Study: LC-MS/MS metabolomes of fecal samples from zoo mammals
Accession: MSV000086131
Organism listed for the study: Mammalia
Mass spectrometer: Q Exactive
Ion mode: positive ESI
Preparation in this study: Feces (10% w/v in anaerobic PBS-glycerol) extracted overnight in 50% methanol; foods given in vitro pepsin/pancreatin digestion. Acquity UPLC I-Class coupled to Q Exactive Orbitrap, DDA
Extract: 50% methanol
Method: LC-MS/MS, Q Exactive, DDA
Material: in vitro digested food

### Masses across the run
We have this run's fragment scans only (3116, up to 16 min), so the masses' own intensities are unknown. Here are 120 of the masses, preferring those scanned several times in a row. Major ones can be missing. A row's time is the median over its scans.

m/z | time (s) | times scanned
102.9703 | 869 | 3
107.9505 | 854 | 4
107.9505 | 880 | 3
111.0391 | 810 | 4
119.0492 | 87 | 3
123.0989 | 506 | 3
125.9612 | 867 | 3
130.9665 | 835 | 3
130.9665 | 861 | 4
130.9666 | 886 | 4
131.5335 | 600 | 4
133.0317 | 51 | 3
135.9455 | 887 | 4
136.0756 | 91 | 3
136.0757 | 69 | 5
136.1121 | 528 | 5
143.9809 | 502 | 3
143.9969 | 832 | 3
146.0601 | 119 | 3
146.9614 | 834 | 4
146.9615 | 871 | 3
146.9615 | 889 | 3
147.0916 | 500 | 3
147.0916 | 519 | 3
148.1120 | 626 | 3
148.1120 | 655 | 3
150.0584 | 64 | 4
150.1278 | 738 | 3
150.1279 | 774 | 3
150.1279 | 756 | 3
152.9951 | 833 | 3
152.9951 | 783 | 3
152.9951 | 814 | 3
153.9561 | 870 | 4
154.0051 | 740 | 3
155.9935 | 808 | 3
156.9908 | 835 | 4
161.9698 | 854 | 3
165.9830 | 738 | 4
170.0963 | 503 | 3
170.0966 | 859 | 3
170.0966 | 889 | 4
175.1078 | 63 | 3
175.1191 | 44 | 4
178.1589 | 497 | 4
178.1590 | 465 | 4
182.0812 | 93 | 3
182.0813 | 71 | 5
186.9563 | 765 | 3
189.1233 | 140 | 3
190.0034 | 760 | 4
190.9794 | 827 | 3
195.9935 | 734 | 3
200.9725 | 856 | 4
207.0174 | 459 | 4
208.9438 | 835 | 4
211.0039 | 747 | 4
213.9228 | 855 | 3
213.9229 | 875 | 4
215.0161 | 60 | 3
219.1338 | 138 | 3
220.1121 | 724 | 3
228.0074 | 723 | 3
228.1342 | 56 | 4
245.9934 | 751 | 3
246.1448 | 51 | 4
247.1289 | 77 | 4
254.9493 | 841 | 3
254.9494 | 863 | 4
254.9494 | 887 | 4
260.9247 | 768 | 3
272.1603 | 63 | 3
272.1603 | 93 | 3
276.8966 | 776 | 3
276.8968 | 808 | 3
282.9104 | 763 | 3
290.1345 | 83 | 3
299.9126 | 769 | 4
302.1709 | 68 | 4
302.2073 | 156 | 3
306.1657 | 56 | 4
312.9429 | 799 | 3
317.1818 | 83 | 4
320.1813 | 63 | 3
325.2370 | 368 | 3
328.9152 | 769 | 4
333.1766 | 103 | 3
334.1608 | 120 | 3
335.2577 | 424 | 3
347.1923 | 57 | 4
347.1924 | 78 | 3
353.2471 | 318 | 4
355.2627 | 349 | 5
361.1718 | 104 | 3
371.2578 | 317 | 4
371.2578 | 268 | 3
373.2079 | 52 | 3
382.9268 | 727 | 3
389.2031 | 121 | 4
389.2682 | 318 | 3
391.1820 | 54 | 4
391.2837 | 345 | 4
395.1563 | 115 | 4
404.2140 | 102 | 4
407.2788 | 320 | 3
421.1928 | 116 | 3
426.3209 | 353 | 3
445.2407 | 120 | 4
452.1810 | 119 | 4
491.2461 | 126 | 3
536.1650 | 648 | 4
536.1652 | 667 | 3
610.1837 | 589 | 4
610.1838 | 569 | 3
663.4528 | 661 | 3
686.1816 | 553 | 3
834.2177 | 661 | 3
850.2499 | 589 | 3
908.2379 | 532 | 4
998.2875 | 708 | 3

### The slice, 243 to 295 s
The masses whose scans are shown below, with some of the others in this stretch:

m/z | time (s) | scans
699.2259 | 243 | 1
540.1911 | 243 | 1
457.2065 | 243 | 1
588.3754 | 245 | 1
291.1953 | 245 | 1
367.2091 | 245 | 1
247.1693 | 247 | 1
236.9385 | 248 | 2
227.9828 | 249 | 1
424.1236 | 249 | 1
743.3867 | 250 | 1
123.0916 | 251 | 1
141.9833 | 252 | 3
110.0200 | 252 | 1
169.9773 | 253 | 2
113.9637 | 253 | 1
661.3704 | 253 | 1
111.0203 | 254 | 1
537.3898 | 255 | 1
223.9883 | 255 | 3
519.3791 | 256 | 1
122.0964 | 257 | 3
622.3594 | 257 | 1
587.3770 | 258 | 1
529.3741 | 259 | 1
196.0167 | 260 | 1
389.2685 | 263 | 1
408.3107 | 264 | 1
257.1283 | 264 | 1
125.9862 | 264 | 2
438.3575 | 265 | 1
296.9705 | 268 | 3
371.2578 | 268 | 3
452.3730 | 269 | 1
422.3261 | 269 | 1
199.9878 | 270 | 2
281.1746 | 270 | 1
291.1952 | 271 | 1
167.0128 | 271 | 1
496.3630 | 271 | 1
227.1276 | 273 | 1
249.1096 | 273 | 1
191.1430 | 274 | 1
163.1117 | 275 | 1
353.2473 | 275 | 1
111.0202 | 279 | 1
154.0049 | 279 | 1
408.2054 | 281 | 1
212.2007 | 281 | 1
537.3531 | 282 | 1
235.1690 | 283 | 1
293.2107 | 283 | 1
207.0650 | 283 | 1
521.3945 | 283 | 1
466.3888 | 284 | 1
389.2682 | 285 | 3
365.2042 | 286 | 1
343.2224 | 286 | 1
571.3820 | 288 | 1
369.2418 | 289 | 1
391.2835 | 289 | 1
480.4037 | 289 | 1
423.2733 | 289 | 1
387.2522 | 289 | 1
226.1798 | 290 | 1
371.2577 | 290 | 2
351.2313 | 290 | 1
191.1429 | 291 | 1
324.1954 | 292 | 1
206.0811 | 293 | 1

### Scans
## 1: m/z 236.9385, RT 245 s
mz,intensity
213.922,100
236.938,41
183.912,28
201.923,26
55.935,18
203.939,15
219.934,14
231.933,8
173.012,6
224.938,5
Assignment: Likely inorganic or metal-containing ion. (p = 0.80)

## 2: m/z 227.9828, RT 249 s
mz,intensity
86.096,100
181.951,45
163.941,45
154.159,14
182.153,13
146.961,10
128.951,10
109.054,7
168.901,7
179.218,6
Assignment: Likely inorganic or metal-containing ion. A better scan would help confirm this. (p = 0.78)

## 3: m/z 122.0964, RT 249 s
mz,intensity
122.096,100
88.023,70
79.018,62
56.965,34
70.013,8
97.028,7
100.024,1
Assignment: Ion formula probably C8H12N+. The call may need more than this one scan. Some main peaks are unassigned, so the spectrum may be mixed.

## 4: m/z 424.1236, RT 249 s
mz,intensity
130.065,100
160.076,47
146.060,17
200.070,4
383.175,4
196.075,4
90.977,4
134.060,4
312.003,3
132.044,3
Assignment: Level 4: C19H22NO10+.
Fragment ions:
- 160.076: C10H10NO+
- 200.070: C12H10NO2+

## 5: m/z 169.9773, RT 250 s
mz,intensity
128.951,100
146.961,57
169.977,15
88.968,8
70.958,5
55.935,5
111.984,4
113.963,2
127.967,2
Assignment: Likely inorganic or metal-containing ion. (p = 0.80)

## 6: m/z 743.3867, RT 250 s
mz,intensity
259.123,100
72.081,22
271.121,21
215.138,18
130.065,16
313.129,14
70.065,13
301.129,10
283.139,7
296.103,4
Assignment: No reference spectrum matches. No formula scored well. Small ions: 130.065 C9H8N+, 72.081 C4H10N+, 70.065 C4H8N+. Commonly read as 130.065 (indole methylene), though other structures fit.

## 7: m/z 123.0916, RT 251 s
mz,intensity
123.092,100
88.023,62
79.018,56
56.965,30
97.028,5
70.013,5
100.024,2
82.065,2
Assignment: Ion formula probably C7H11N2+. The call may need more than this one scan.

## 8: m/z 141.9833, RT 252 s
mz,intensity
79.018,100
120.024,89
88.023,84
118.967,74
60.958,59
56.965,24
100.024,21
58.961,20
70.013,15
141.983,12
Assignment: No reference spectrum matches. No formula scored well. Small ions: 79.018 C5H3O+.

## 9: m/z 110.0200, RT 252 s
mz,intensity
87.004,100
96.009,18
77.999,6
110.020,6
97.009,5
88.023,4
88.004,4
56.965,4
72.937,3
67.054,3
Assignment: Likely inorganic or metal-containing ion. A better scan would help confirm this. (p = 0.90)

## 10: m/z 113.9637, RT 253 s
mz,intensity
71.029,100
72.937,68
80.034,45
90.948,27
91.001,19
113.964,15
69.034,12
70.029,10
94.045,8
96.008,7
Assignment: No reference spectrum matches. No formula scored well.

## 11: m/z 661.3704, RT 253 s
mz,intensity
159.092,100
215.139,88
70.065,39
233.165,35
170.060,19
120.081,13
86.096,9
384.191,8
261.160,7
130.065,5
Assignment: C36H49N6O6+; most likely C36H48N6O6 as [M+H]+. No structure assigned. (p = 0.99). Class: Polypeptides.
Fragment ions:
- 70.065: C4H8N+
- 86.096: C5H12N+
- 120.081: C8H10N+
- 130.065: C9H8N+
- 159.092: C10H11N2+
- 170.060: C11H8NO+
- 215.139: C10H19N2O3+
- 233.165: C14H21N2O+
- 261.160: C15H21N2O2+
- 384.191: C21H26N3O4+

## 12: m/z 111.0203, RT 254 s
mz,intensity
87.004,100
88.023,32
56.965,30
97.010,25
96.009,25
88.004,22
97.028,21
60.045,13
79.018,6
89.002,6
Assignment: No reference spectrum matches. No formula scored well.

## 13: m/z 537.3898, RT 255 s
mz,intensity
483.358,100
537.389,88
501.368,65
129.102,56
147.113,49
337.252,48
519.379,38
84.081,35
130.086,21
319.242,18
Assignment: Level 2: Lys-CA | C30H52N2O6 | [M+H]+ | CC(CCC(=O)NC(CCCCN)C(=O)O)C1CCC2C3C(O)CC4CC(O)CCC4(C)C3CC(O)C12C.
Fragment ions:
- 84.081: C5H10N+
- 129.102: C6H13N2O+
- 130.086: C6H12NO2+ (piece *C(CCCCN)C(=O)O)
- 147.113: C6H15N2O2+ (piece *NC(CCCCN)C(=O)O)
- 483.358: C30H47N2O3+ (3 H2O lost)
- 501.368: C30H49N2O4+ (2 H2O lost)
- 519.379: C30H51N2O5+ (H2O lost)
- 537.389: precursor

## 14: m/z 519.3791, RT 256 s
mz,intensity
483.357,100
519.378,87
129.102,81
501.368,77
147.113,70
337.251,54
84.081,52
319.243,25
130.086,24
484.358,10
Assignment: Comes out with scan 13, and together they fit one molecule, C30H52N2O6, as [M+H]+ there and [M+H-H2O]+ here. The ion is then C30H51N2O5+.
Fragment ions:
- 84.081: C5H10N+
- 129.102: C6H13N2O+
- 130.086: C6H12NO2+
- 147.113: C6H15N2O2+
- 483.357: C30H47N2O3+ (2 H2O lost)
- 501.368: C30H49N2O4+ (H2O lost)
- 519.378: precursor

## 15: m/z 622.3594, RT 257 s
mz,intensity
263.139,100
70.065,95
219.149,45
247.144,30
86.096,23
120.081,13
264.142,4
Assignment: Ion formula probably C34H48N5O6+. (p = 0.65).
Fragment ions:
- 70.065: C4H8N+
- 86.096: C5H12N+
- 120.081: C8H10N+
- 219.149: C13H19N2O+
- 247.144: C14H19N2O2+
- 263.139: C14H19N2O3+

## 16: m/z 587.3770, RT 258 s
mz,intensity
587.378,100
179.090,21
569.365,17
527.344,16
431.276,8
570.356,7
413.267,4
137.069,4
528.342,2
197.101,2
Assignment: C30H52N4NaO6+; most likely C30H52N4O6 as [M+Na]+. No structure assigned. (p = 0.97). Class: Steroids and steroid derivatives.
Fragment ions:
- 137.069: C5H10N2NaO+
- 179.090: C6H12N4NaO+
- 431.276: C24H40NaO5+
- 527.344: C29H48N2NaO5+ (CH4N2O lost)
- 569.365: C30H50N4NaO5+ (H2O lost)
- 587.378: precursor

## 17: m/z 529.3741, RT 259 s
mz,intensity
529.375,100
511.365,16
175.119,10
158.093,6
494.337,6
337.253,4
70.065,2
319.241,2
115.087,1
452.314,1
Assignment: [M+H-2H2O]+ of C30H52N4O6; probably Arg-CA, CC(CCC(=O)NC(CCCNC(=N)N)C(=O)O)C1CCC2C3C(O)CC4CC(O)CCC4(C)C3CC(O)C12C or a near isomer. (p = 0.90). Class: Steroids and steroid derivatives.
Candidates for C30H52N4O6 [M+H-2H2O]+, with the chance of each:
- Arg-CA, CC(CCC(=O)NC(CCCNC(=N)N)C(=O)O)C1CCC2C3C(O)CC4CC(O)CCC4(C)C3CC(O)C12C, p=0.48
- none of these, p=0.52
Fragment ions:
- 70.065: C4H8N+
- 115.087: C5H11N2O+
- 158.093: C6H12N3O2+
- 175.119: C6H15N4O2+
- 319.241: C24H31+
- 337.253: C24H33O+
- 494.337: C30H44N3O3+ (H2O + NH3 lost)
- 511.365: C30H47N4O3+ (H2O lost)
- 529.375: precursor

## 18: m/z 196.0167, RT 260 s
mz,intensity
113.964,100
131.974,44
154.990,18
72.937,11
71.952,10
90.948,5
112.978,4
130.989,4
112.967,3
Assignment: Likely inorganic or metal-containing ion. (p = 0.80)

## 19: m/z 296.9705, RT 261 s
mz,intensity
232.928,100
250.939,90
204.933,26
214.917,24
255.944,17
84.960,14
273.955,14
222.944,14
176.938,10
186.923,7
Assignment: Likely inorganic or metal-containing ion. (p = 0.80)

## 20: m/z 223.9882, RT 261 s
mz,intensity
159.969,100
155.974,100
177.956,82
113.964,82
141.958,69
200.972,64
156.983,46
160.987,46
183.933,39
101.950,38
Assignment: Likely inorganic or metal-containing ion. (p = 0.80)

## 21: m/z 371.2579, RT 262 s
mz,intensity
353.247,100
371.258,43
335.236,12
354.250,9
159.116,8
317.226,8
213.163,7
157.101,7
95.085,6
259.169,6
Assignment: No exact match. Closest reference: 12-Ketolithocholic acid, CC(CCC(=O)O)C1CCC2C3CCC4CC(O)CCC4(C)C3CC(=O)C12C ([M+H-H2O]+ 373.2737), shifted by -2.0157 (-H2). That gives C24H35O3+. The scaffold is a hypothesis.
Fragment ions:
- 95.085: C7H11+
- 157.101: C12H13+
- 159.116: C12H15+
- 213.163: C16H21+
- 259.169: C17H23O2+
- 317.226: C24H29+ (3 H2O lost)
- 335.236: C24H31O+ (2 H2O lost)
- 353.247: C24H33O2+ (H2O lost)
- 371.258: precursor

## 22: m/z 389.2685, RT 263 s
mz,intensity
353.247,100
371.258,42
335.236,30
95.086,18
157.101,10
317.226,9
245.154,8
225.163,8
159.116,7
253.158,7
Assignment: Ion formula C24H37O4+; adduct and structure open. (p = 1.00). Class: Steroids and steroid derivatives.
Fragment ions:
- 95.086: C7H11+
- 157.101: C12H13+
- 159.116: C12H15+
- 225.163: C17H21+
- 245.154: C16H21O2+
- 317.226: C24H29+
- 335.236: C24H31O+ (3 H2O lost)
- 353.247: C24H33O2+ (2 H2O lost)
- 371.258: C24H35O3+ (H2O lost)

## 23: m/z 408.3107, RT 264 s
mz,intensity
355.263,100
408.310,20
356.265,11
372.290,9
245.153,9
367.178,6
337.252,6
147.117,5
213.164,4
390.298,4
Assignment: Tentatively 7alpha-hydroxy-3-oxo-5beta-cholan-24-oate, CC(CCC(=O)O)C1CCC2C3C(O)CC4CC(=O)CCC4(C)C3CCC12C or a related isomer (C24H38O4, [M+NH4]+). (p = 0.66). Class: Steroids and steroid derivatives.
Fragment ions:
- 147.117: C11H15+
- 213.164: C16H21+
- 337.252: C24H33O+
- 355.263: C24H35O2+ (2 H2O + NH3 lost)
- 372.290: C24H38NO2+ (2 H2O lost)
- 408.310: precursor

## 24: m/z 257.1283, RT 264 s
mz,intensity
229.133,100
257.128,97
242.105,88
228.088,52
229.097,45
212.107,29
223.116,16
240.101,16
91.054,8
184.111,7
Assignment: Ion formula C15H17N2O2+; adduct and structure open. (p = 1.00).
Fragment ions:
- 91.054: C7H7+
- 212.107: C14H14NO+ (CH3NO lost)
- 228.088: C13H12N2O2+•
- 229.097: C13H13N2O2+ (C2H4 lost)
- 229.133: C14H17N2O+ (CO lost)
- 242.105: C14H14N2O2+•
- 257.128: precursor

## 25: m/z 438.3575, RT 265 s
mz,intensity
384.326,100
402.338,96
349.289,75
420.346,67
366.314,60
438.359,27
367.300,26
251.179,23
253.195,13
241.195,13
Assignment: C26H48NO4+; most likely C26H47NO4 as [M+H]+. No structure assigned. (p = 0.97). Class: Steroids and steroid derivatives.
Candidates for C26H47NO4 [M+H]+, with the chance of each:
- CC(CCC(O)CCN)C1CCC2C3C(O)CC4CC(O)CCC4(C)C3CC(O)C12C (in silico), p=0.07
- CC(N)C(O)CCC(C)C1CCC2C3C(O)CC4CC(O)CCC4(C)C3CC(O)C12C (in silico), p=0.05
- none of these, p=0.88
Fragment ions:
- 349.289: C26H37+
- 366.314: C26H40N+
- 367.300: C26H39O+
- 384.326: C26H42NO+ (3 H2O lost)
- 420.346: C26H46NO3+ (H2O lost)
- 438.359: precursor

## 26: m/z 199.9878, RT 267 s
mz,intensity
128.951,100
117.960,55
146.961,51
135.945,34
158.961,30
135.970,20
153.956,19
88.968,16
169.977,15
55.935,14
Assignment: Likely inorganic or metal-containing ion. (p = 0.80)

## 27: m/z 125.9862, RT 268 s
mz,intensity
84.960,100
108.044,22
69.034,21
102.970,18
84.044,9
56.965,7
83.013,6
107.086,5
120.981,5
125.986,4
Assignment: Probably not a sample metabolite as such: calcium adduct ion, CaC3H4NO2+. (p = 0.65)

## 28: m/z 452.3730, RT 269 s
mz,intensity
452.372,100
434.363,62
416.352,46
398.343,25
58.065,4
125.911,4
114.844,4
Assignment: Ion formula C27H50NO4+; adduct and structure open. (p = 1.00). Class: Steroids and steroid derivatives.
Fragment ions:
- 58.065: C3H8N+
- 416.352: C27H46NO2+ (2 H2O lost)
- 434.363: C27H48NO3+ (H2O lost)
- 452.372: precursor

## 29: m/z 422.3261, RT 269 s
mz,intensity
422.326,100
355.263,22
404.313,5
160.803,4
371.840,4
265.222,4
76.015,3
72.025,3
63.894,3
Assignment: Ion formula probably C25H44NO4+. (p = 0.80).
Fragment ions:
- 355.263: C24H35O2+
- 422.326: precursor

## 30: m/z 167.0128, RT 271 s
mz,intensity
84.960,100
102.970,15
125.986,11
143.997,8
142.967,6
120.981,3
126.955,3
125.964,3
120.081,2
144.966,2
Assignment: Likely inorganic or metal-containing ion. (p = 0.80)

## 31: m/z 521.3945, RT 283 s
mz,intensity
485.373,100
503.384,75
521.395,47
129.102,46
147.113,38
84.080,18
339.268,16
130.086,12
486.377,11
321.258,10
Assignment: Putatively Lys-DCA (C30H52N2O5, [M+H]+): CC(CCC(=O)NC(CCCCN)C(=O)O)C1CCC2C3CCC4CC(O)CCC4(C)C3CC(O)C12C Ambiguous: Lys-CDCA (CC(CCC(=O)NC(CCCCN)C(=O)O)C1CCC2C3C(O)CC4CC(O)CCC4(C)C3CCC12C) fits too.
Fragment ions:
- 84.080: C5H10N+
- 129.102: C6H13N2O+
- 130.086: C6H12NO2+
- 147.113: C6H15N2O2+
- 485.373: C30H49N2O3+ (2 H2O lost)
- 503.384: C30H51N2O4+ (H2O lost)
- 521.395: precursor

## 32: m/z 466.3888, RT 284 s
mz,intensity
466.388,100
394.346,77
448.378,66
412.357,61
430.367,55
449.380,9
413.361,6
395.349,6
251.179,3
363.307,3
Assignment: C28H52NO4+; most likely C28H51NO4 as [M+H]+. No structure assigned. (p = 0.98). Class: Steroids and steroid derivatives.
Fragment ions:
- 251.179: C19H23+
- 394.346: C28H44N+
- 412.357: C28H46NO+ (3 H2O lost)
- 430.367: C28H48NO2+ (2 H2O lost)
- 448.378: C28H50NO3+ (H2O lost)
- 466.388: precursor

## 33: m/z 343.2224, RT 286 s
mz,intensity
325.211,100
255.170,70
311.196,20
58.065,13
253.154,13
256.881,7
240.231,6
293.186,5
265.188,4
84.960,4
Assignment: C17H31N2O5+; most likely C17H30N2O5 as [M+H]+. No structure assigned. (p = 0.89).
Candidates for C17H30N2O5 [M+H]+, with the chance of each:
- CCCCC12CN3CC(C)(CN(C1)C3C(O)C(O)C(O)CO)C2=O, p=0.21
- none of these, p=0.79
Fragment ions:
- 58.065: C3H8N+
- 240.231: C15H30NO+
- 253.154: C13H21N2O3+ (C4H10O2 lost)
- 255.170: C13H23N2O3+ (C4H8O2 lost)
- 293.186: C16H25N2O3+
- 311.196: C16H27N2O4+ (CH4O lost)
- 325.211: C17H29N2O4+ (H2O lost)

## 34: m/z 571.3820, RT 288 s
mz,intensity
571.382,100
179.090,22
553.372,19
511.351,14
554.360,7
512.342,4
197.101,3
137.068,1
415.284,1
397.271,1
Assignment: C30H52N4NaO5+; most likely C30H52N4O5 as [M+Na]+. No structure assigned. (p = 0.98).
Candidates for C30H52N4O5 [M+Na]+, with the chance of each:
- Arg-DCA, CC(CCC(=O)NC(CCCNC(=N)N)C(=O)O)C1CCC2C3CCC4CC(O)CCC4(C)C3CC(O)C12C, p=0.17
- Arg-UDCA, CC(CCC(=O)NC(CCCNC(=N)N)C(=O)O)C1CCC2C3C(O)CC4CC(O)CCC4(C)C3CCC12C, p=0.05
- CC(CCC(=O)NC(CCCN=C(N)N)C(=O)O)C1CCC2C3C(O)CC4CCCCC4(C)C3CC(O)C12C (in silico), p=0.03
- none of these, p=0.75
Fragment ions:
- 137.068: C5H10N2NaO+
- 179.090: C6H12N4NaO+
- 197.101: C6H14N4NaO2+
- 511.351: C29H48N2NaO4+ (CH4N2O lost)
- 553.372: C30H50N4NaO4+ (H2O lost)
- 571.382: precursor

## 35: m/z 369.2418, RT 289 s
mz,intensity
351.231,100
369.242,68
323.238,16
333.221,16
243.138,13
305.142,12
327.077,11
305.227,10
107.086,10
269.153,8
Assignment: Ion formula C24H33O3+; adduct and structure open. (p = 1.00). Class: Steroids and steroid derivatives.
Fragment ions:
- 107.086: C8H11+
- 243.138: C16H19O2+
- 269.153: C18H21O2+
- 305.227: C23H29+ (CH2O2 + H2O lost)
- 323.238: C23H31O+ (CH2O2 lost)
- 333.221: C24H29O+ (2 H2O lost)
- 351.231: C24H31O2+ (H2O lost)
- 369.242: precursor

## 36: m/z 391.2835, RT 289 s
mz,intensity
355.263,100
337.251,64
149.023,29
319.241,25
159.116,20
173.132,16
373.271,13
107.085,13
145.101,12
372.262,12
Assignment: Ion formula C24H39O4+; adduct and structure open. (p = 1.00). Class: Steroids and steroid derivatives.
Fragment ions:
- 107.085: C8H11+
- 145.101: C11H13+
- 149.023: C8H5O3+
- 159.116: C12H15+
- 173.132: C13H17+
- 319.241: C24H31+
- 337.251: C24H33O+ (3 H2O lost)
- 355.263: C24H35O2+ (2 H2O lost)

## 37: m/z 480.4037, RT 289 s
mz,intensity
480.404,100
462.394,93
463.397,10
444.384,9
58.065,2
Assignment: Ion formula probably C29H54NO4+. (p = 0.65).
Fragment ions:
- 444.384: C29H50NO2+ (2 H2O lost)
- 462.394: C29H52NO3+ (H2O lost)
- 480.404: precursor

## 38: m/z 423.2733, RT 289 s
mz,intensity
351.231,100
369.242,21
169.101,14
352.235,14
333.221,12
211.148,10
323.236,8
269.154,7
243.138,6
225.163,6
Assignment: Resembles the [M+H]+ spectrum of 3alpha,6beta,7beta,12alpha-Tetrahydroxy-5beta-cholan-24-oic Acid (CC(CCC(=O)O)C1CCC2C3C(O)C(O)C4CC(O)CCC4(C)C3CC(O)C12C, m/z 425.2898); the precursor differs by -H2. So [M+H]+ of C24H38O6. Likely change: two fewer hydrogens (one more ring or double bond). The formula is firmer than the structure.
Fragment ions:
- 169.101: C13H13+
- 211.148: C16H19+
- 225.163: C17H21+
- 323.236: C23H31O+
- 333.221: C24H29O+
- 351.231: C24H31O2+
- 369.242: C24H33O3+ (3 H2O lost)

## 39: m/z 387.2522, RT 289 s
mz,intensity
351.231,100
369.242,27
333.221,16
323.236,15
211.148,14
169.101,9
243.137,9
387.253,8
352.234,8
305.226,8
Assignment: Comes out with scan 38, and the two masses fit one molecule, C24H38O6, as [M+H]+ there and [M+H-2H2O]+ here. That would make the ion C24H35O4+.
Fragment ions:
- 169.101: C13H13+
- 211.148: C16H19+
- 243.137: C16H19O2+
- 305.226: C23H29+
- 323.236: C23H31O+ (CH2O2 + H2O lost)
- 333.221: C24H29O+ (3 H2O lost)
- 351.231: C24H31O2+ (2 H2O lost)
- 369.242: C24H33O3+ (H2O lost)
- 387.253: precursor

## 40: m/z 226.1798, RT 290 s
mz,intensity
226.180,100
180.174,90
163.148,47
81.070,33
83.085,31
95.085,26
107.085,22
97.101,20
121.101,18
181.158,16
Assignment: Ion formula C13H24NO2+; adduct and structure open. (p = 1.00).
Candidates, with the chance of each:
- 13-amino-13-oxotridecanoic acid, NC(=O)CCCCCCCCCCCC(=O)O as [M+H-H2O]+ (in silico), p=0.09
- azacyclotetradecane-2,14-dione, O=C1CCCCCCCCCCCC(=O)N1 as [M+H]+, p=0.03
- 12-(methylamino)-12-oxododecanoic acid, CNC(=O)CCCCCCCCCCC(=O)O as [M+H-H2O]+, p=0.03
- none of these, p=0.85
Fragment ions:
- 81.070: C6H9+
- 83.085: C6H11+
- 95.085: C7H11+
- 97.101: C7H13+
- 107.085: C8H11+
- 121.101: C9H13+
- 163.148: C12H19+ (CH5NO2 lost)
- 180.174: C12H22N+ (CH2O2 lost)
- 181.158: C12H21O+ (CH3NO lost)
- 226.180: precursor

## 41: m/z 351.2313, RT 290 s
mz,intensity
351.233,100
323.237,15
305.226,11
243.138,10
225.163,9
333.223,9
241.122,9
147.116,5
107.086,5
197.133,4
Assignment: Ion formula C24H31O2+; adduct and structure open. (p = 1.00).
Fragment ions:
- 107.086: C8H11+
- 147.116: C11H15+
- 197.133: C15H17+
- 225.163: C17H21+
- 241.122: C16H17O2+
- 243.138: C16H19O2+
- 305.226: C23H29+ (CH2O2 lost)
- 323.237: C23H31O+ (CO lost)
- 351.233: precursor

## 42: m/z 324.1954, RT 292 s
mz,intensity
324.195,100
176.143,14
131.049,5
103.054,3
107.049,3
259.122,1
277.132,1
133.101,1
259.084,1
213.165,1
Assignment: Ion formula C21H26NO2+; adduct and structure open. (p = 0.99).
Fragment ions:
- 103.054: C8H7+
- 107.049: C7H7O+
- 131.049: C9H7O+
- 133.101: C10H13+
- 176.143: C12H18N+
- 324.195: precursor

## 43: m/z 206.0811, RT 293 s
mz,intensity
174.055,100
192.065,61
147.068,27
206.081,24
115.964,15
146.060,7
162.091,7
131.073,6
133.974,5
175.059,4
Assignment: C11H12NO3+; most likely C11H11NO3 as [M+H]+. No structure assigned. (p = 0.99). Class: Indoles and derivatives.
Fragment ions:
- 146.060: C9H8NO+ (C2H4O2 lost)
- 147.068: C9H9NO+•
- 162.091: C10H12NO+ (CO2 lost)
- 174.055: C10H8NO2+ (CH4O lost)
- 192.065: C10H10NO3+ (CH2 lost)
- 206.081: precursor

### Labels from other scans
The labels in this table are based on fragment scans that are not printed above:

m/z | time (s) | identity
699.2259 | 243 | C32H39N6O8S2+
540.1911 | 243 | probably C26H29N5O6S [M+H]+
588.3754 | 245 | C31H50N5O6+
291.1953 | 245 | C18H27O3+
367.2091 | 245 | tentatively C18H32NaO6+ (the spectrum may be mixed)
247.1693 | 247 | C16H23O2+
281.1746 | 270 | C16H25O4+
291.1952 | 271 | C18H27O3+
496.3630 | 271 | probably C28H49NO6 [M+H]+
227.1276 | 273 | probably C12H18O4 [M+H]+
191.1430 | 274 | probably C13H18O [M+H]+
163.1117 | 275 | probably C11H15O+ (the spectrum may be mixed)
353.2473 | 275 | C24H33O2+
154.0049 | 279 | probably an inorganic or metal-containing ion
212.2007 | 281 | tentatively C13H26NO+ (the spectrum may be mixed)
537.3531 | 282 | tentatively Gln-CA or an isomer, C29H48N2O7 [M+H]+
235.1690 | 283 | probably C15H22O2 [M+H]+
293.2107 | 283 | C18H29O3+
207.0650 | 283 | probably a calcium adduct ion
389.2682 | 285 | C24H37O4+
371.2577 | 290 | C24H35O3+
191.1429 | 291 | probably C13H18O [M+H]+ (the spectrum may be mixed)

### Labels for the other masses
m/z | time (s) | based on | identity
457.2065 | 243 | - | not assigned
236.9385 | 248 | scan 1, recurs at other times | probably an inorganic or metal-containing ion (perhaps background, or a peak's tail)
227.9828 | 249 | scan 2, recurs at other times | probably an inorganic or metal-containing ion (perhaps background, or a peak's tail)
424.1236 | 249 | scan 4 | C19H22NO10+
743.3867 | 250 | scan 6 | not assigned
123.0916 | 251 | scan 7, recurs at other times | tentatively C7H11N2+ (perhaps background, or a peak's tail)
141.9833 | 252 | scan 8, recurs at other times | not assigned (perhaps background, or a peak's tail)
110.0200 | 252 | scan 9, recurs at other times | probably an inorganic or metal-containing ion (perhaps background, or a peak's tail)
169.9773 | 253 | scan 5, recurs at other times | probably an inorganic or metal-containing ion (perhaps background, or a peak's tail)
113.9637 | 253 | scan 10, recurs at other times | not assigned (perhaps background, or a peak's tail)
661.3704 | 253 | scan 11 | probably C36H48N6O6 [M+H]+
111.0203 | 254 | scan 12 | not assigned
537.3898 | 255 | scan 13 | putatively Lys-CA, C30H52N2O6 [M+H]+
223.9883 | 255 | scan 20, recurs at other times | probably an inorganic or metal-containing ion (perhaps background, or a peak's tail)
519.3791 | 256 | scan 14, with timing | probably [M+H-H2O]+ of the molecule that gives 537.3898 (putatively Lys-CA)
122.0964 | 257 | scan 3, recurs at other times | tentatively C8H12N+ (the spectrum may be mixed) (perhaps background, or a peak's tail)
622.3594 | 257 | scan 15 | tentatively C34H48N5O6+
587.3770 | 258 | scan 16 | probably C30H52N4O6 [M+Na]+
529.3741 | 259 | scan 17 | likely Arg-CA or an isomer, C30H52N4O6 [M+H-2H2O]+
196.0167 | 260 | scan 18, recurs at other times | probably an inorganic or metal-containing ion (perhaps background, or a peak's tail)
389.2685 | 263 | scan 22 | C24H37O4+
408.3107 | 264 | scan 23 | tentatively 7alpha-hydroxy-3-oxo-5beta-cholan-24-oate or an isomer, C24H38O4 [M+NH4]+
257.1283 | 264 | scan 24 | C15H17N2O2+
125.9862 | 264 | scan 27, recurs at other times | probably a calcium adduct ion (perhaps background, or a peak's tail)
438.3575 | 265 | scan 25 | probably C26H47NO4 [M+H]+
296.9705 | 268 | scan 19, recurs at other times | probably an inorganic or metal-containing ion (perhaps background, or a peak's tail)
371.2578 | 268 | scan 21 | C24H35O3+
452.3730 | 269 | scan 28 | C27H50NO4+
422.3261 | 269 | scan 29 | tentatively C25H44NO4+
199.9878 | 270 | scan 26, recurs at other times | probably an inorganic or metal-containing ion (perhaps background, or a peak's tail)
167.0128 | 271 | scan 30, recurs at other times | probably an inorganic or metal-containing ion (perhaps background, or a peak's tail)
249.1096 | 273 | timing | probably [M+Na]+ of the molecule that gives 227.1276 (C12H18O4)
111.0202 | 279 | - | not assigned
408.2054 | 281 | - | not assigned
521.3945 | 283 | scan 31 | putatively Lys-DCA or an isomer, C30H52N2O5 [M+H]+
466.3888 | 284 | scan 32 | probably C28H51NO4 [M+H]+
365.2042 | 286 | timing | probably [M+Na]+ of the molecule that gives 343.2224 (C17H30N2O5)
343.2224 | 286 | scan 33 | probably C17H30N2O5 [M+H]+
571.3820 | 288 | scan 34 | probably C30H52N4O5 [M+Na]+
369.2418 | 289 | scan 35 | C24H33O3+
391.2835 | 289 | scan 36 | C24H39O4+
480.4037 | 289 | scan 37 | tentatively C29H54NO4+
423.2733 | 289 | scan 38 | probably C24H38O6 [M+H]+
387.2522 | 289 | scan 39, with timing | probably [M+H-2H2O]+ of the molecule that gives 423.2733 (C24H38O6)
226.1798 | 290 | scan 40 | C13H24NO2+
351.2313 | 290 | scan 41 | C24H31O2+
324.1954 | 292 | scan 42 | C21H26NO2+
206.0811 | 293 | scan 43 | probably C11H11NO3 [M+H]+

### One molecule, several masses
- At 255 s, 2 masses probably come from one molecule, putatively Lys-CA (C30H52N2O6): 537.3898 [M+H]+ and 519.3791 [M+H-H2O]+.
- At 273 s, 2 masses probably come from one molecule, C12H18O4: 227.1276 [M+H]+ and 249.1096 [M+Na]+.
- At 286 s, 2 masses probably come from one molecule, C17H30N2O5: 343.2224 [M+H]+ and 365.2042 [M+Na]+.
- At 289 s, 2 masses probably come from one molecule, C24H38O6: 423.2733 [M+H]+ and 387.2522 [M+H-2H2O]+.